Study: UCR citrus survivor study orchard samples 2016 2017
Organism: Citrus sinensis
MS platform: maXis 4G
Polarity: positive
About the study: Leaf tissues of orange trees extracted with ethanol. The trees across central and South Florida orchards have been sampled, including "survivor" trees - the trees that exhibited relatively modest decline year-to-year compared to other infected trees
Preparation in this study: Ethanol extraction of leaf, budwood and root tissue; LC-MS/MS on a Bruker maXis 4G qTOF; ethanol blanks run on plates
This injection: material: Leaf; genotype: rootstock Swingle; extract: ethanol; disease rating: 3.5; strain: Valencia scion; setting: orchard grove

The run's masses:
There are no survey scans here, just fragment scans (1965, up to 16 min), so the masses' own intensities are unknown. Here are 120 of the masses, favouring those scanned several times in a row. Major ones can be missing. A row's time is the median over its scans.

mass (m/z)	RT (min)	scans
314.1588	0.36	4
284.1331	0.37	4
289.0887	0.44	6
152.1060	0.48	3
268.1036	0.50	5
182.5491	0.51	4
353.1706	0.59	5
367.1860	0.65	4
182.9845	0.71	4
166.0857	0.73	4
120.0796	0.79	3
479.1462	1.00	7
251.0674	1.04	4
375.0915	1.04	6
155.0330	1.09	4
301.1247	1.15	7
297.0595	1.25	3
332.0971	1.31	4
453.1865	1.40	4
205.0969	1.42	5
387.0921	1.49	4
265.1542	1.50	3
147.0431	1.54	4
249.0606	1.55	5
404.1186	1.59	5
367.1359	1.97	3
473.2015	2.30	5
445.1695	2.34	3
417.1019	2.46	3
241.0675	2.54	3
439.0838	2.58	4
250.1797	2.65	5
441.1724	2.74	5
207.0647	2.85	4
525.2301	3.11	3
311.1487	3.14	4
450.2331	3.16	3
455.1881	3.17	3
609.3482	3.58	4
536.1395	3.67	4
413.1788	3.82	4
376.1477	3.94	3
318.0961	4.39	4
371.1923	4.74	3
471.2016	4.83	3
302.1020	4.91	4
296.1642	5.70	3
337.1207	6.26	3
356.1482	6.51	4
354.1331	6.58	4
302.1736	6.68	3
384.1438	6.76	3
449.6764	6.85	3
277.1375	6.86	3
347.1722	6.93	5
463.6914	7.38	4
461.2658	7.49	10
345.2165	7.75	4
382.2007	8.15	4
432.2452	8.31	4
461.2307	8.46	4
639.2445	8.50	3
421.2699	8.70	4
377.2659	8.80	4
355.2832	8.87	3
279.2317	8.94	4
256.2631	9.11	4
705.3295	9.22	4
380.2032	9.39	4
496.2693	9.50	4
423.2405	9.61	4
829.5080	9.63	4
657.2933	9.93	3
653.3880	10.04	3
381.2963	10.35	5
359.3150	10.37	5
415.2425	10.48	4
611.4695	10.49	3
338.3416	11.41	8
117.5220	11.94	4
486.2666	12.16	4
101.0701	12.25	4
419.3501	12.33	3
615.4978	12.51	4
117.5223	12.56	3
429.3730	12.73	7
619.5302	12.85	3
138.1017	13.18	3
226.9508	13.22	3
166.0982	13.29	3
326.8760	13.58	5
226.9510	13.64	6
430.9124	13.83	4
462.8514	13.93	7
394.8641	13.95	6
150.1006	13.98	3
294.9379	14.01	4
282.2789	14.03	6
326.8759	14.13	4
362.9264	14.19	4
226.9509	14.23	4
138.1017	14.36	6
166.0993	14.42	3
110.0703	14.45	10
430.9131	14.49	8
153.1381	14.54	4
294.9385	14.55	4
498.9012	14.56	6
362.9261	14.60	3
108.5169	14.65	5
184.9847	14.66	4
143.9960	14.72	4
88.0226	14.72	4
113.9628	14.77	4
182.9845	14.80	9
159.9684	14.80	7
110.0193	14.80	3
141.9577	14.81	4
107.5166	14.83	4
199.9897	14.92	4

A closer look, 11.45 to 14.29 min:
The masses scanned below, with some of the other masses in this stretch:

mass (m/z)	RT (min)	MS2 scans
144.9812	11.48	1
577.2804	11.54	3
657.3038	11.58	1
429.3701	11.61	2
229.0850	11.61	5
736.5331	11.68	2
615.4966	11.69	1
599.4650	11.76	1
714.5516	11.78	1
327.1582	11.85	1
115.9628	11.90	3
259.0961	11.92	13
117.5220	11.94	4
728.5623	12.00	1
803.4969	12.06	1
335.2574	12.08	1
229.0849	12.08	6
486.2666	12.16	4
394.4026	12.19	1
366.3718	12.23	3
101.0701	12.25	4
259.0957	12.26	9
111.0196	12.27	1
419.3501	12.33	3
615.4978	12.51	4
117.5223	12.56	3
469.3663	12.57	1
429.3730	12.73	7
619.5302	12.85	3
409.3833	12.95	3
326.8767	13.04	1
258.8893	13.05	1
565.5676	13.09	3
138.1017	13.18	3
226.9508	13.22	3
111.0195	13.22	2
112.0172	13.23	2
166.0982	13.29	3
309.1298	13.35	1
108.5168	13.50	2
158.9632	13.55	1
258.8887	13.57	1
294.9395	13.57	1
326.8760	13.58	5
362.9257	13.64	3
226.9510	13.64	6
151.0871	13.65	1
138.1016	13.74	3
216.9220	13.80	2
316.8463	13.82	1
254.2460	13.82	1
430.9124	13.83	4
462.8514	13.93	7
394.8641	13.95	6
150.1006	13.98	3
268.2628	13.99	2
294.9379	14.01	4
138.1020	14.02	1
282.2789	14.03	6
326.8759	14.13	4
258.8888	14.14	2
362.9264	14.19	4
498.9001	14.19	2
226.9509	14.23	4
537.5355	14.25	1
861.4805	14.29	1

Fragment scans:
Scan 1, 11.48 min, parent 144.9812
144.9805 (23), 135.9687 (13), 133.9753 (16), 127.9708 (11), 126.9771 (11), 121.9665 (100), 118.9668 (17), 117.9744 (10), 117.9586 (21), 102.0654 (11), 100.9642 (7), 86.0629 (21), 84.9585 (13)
Reads as inorganic or metal-containing ion. A better scan would help confirm this. (p = 0.67)

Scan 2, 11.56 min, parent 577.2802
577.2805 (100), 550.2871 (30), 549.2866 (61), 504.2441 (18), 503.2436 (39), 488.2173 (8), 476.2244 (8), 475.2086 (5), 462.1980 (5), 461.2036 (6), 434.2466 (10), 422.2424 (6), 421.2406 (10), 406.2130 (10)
Mass differences fit CO to 549.2866.

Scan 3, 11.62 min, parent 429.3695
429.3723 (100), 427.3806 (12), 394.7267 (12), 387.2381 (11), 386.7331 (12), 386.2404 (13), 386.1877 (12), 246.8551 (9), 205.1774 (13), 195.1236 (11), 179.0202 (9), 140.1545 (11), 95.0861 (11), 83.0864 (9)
Ion formula probably C29H49O2+. A better scan would help confirm this.

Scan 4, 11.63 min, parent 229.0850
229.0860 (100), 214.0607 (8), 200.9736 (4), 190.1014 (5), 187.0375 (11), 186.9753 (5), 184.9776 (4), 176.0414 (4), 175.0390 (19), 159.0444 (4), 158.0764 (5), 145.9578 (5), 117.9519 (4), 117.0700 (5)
Ion C14H13O3+, likely [M+H]+ of C14H12O3; structure open.

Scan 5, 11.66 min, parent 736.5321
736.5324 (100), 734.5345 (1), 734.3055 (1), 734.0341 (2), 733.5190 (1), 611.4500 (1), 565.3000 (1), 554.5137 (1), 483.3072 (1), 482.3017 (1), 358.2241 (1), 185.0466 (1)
Ion formula probably C40H75NNaO9+. A better scan would help confirm this.

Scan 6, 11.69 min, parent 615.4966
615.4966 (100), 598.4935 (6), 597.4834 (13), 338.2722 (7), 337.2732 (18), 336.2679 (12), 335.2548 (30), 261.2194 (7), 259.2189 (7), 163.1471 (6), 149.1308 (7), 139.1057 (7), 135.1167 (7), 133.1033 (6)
Ion formula probably C39H67O5+.
Assigned peaks:
135.1167 C10H15+
149.1308 C11H17+
163.1471 C12H19+
261.2194 C18H29O+
335.2548 C21H35O3+
337.2732 C21H37O3+
597.4834 C39H65O4+ (H2O lost)
615.4966 C39H67O5+ (precursor)

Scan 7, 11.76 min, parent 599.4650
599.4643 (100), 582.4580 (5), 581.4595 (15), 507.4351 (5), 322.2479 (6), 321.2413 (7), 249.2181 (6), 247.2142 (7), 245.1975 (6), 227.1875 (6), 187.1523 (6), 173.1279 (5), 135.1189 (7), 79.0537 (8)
Ion formula probably C36H64NaO5+. This spectrum alone may not be enough to confirm it.

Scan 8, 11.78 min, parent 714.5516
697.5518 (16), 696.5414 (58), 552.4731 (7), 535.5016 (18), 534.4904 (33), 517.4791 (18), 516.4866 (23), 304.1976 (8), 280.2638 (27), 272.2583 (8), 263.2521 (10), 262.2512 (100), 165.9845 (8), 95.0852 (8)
A weak lead: HexCer 34:2;O3, C40H75NO9, [M+H]+. (p = 0.63).
Assigned peaks:
95.0852 C7H11+
262.2512 C18H32N+
272.2583 C16H34NO2+
280.2638 C18H34NO+
534.4904 C34H64NO3+
696.5414 C40H74NO8+ (H2O lost)

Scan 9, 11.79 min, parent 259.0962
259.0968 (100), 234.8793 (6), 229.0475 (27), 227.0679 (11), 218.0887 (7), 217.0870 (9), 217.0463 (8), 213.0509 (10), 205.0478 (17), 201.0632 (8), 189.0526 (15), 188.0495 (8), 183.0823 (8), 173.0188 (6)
Ion formula probably C15H15O4+.

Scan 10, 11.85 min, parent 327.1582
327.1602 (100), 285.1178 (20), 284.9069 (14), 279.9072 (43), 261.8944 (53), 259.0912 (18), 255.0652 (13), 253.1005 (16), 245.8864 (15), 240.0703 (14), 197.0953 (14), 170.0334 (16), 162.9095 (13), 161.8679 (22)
Ion formula probably C20H23O4+. A better scan would help confirm this. Some main peaks are unassigned, so the spectrum may be mixed.

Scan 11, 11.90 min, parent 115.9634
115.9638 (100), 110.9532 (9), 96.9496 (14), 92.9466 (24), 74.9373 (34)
Reads as inorganic or metal-containing ion. A better scan would help confirm this. (p = 0.77)

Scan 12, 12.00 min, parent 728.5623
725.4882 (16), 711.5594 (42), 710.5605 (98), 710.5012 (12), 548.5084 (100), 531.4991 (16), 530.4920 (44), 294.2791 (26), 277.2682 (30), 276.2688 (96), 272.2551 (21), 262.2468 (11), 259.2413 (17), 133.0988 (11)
Composition C41H78NO9+; not identified further. (p = 1.00). Likely class: Sphingolipids.
Assigned peaks:
259.2413 C19H31+
276.2688 C19H34N+
294.2791 C19H36NO+
530.4920 C35H64NO2+
531.4991 C32H67O5+
710.5605 C41H76NO8+ (H2O lost)

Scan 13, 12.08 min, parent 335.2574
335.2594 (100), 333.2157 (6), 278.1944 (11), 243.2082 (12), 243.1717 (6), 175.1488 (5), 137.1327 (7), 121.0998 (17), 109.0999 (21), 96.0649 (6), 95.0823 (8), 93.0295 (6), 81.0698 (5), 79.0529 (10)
Composition C21H35O3+; not identified further. (p = 0.98).
Assigned peaks:
79.0529 C6H7+
81.0698 C6H9+
109.0999 C8H13+
121.0998 C9H13+
137.1327 C10H17+
175.1488 C13H19+
243.2082 C18H27+ (C3H8O3 lost)

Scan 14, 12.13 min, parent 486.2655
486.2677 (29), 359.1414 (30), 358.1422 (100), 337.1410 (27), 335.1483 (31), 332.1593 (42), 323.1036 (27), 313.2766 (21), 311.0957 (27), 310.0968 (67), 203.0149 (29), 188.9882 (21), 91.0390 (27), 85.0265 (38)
Fragments with one fitting formula: 91.0390 C3H7O3+.

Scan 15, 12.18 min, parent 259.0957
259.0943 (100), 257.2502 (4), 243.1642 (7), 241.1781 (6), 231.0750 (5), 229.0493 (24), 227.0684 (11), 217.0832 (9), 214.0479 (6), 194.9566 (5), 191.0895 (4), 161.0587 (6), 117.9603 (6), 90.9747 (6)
Ion formula probably C15H15O4+.

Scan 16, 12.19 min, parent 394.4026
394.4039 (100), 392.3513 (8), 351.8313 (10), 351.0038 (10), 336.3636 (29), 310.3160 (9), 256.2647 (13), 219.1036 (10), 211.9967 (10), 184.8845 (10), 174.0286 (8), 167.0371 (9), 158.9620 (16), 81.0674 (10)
Ion formula probably C26H52NO+. A better scan would help confirm this.

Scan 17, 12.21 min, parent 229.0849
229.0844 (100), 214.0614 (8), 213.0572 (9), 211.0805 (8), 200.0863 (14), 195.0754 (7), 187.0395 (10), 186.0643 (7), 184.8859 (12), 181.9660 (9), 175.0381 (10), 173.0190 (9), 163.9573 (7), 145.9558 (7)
Composition C14H13O3+; not identified further. A better scan would help confirm this.

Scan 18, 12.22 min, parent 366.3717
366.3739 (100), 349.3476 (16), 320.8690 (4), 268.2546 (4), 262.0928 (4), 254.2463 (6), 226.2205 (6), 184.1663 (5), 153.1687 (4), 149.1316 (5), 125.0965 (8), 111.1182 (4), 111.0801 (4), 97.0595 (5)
Composition C24H48NO+; not identified further. A better scan would help confirm this.

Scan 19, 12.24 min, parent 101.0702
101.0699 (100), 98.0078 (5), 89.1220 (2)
Composition C4H9N2O+; not identified further. A better scan would help confirm this.

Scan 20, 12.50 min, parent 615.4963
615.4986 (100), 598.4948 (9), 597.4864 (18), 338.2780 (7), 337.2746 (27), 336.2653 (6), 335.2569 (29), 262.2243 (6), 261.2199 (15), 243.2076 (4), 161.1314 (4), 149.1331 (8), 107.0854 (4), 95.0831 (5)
Ion formula probably C39H67O5+.
Assigned peaks:
107.0854 C8H11+
149.1331 C11H17+
161.1314 C12H17+
261.2199 C18H29O+
335.2569 C21H35O3+
337.2746 C21H37O3+
597.4864 C39H65O4+ (H2O lost)
615.4986 C39H67O5+ (precursor)

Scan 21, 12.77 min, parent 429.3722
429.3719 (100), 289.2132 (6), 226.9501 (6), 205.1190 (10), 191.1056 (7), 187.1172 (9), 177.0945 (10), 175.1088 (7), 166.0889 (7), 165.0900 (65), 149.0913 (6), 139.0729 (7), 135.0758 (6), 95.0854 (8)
Composition C29H49O2+; not identified further. (p = 0.96).
Assigned peaks:
95.0854 C7H11+
165.0900 C10H13O2+
191.1056 C12H15O2+
289.2132 C19H29O2+
429.3719 C29H49O2+ (precursor)

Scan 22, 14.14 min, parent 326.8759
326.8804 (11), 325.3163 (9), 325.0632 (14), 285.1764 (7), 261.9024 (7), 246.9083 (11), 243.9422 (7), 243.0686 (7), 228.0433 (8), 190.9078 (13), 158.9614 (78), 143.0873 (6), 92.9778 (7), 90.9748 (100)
Likely salt cluster ion: C2H4O4Cl2F3Na3K+. A better scan would help confirm this. (p = 0.93)

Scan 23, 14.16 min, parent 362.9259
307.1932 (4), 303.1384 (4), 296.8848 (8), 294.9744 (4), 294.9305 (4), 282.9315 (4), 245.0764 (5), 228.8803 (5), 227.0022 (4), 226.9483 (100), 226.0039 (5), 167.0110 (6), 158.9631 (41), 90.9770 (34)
Reads as salt cluster ion. (p = 0.80)

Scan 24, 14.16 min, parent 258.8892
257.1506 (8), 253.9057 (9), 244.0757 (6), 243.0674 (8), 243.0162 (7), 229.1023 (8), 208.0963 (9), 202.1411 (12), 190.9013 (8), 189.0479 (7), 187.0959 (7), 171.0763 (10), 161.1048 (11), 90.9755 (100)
Likely salt cluster ion: CH5O4Cl2Na3K+. A better scan would help confirm this. (p = 0.94)

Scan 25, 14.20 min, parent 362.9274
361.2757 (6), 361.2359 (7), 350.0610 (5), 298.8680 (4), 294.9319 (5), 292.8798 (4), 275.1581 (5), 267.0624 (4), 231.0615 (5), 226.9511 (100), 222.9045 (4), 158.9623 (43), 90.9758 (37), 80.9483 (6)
Reads as salt cluster ion. A better scan would help confirm this. (p = 0.78)

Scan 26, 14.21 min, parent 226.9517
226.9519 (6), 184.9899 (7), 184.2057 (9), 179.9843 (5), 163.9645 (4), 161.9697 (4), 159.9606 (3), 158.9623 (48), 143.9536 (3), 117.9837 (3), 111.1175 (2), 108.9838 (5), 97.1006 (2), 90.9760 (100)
Reads as salt cluster ion. (p = 0.80)

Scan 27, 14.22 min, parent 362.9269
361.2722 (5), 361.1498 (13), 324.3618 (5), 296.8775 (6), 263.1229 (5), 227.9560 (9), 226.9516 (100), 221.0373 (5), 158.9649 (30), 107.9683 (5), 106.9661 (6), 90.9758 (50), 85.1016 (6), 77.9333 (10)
Reads as salt cluster ion. (p = 0.80)

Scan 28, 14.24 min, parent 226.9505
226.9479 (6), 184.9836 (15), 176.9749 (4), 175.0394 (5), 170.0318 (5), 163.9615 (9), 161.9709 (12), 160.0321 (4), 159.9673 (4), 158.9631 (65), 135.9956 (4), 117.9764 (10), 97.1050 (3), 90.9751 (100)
Reads as salt cluster ion. (p = 0.80)

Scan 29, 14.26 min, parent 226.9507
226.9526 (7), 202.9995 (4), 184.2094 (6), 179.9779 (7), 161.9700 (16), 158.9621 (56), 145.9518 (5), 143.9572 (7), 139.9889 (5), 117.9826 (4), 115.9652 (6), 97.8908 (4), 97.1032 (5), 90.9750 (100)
Reads as salt cluster ion. A better scan would help confirm this. (p = 0.78)

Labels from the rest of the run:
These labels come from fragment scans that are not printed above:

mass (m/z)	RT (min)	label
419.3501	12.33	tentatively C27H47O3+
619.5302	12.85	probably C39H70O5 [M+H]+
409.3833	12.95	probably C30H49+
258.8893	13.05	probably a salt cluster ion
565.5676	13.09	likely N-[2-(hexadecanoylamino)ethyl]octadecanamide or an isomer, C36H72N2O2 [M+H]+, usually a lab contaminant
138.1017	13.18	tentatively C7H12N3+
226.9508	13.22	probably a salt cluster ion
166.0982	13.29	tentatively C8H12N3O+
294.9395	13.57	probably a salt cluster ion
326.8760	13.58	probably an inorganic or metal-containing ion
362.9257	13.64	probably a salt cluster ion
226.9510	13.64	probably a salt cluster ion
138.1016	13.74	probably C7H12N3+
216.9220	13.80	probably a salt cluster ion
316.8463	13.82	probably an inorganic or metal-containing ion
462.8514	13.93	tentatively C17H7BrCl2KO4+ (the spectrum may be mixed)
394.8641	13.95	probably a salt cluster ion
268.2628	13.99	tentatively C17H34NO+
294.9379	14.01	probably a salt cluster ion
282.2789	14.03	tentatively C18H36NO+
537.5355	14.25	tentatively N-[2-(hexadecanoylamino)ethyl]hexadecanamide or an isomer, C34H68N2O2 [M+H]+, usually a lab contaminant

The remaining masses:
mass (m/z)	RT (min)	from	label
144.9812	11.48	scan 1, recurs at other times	probably an inorganic or metal-containing ion (perhaps background, or a peak's tail)
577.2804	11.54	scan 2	unknown
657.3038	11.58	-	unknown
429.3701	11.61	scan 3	tentatively C29H49O2+
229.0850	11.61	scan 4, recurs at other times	probably C14H12O3 [M+H]+ (perhaps background, or a peak's tail)
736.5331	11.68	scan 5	tentatively C40H75NNaO9+
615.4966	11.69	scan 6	tentatively C39H67O5+
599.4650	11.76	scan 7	tentatively C36H64NaO5+
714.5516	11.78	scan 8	tentatively HexCer 34:2;O3, C40H75NO9 [M+H]+
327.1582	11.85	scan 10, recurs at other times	tentatively C20H23O4+ (the spectrum may be mixed) (perhaps background, or a peak's tail)
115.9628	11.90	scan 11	probably an inorganic or metal-containing ion
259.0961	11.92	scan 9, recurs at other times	tentatively C15H15O4+ (perhaps background, or a peak's tail)
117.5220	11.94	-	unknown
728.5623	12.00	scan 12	C41H78NO9+
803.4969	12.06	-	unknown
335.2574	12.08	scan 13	C21H35O3+
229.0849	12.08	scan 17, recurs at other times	probably C14H13O3+ (perhaps background, or a peak's tail)
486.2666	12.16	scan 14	unknown
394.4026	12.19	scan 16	tentatively C26H52NO+
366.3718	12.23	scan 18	probably C24H48NO+
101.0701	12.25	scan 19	probably C4H9N2O+
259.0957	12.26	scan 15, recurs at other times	tentatively C15H15O4+ (perhaps background, or a peak's tail)
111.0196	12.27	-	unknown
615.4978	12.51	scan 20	tentatively C39H67O5+
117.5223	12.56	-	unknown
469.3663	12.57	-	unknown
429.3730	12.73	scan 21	C29H49O2+
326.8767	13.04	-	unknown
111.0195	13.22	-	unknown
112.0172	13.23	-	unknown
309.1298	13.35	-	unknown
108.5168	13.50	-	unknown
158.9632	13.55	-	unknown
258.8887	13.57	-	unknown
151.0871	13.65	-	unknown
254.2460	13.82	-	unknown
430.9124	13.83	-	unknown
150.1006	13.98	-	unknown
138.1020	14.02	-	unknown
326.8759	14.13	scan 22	probably a salt cluster ion
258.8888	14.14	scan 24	probably a salt cluster ion
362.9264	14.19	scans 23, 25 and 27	probably a salt cluster ion
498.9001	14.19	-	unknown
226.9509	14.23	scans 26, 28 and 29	probably a salt cluster ion
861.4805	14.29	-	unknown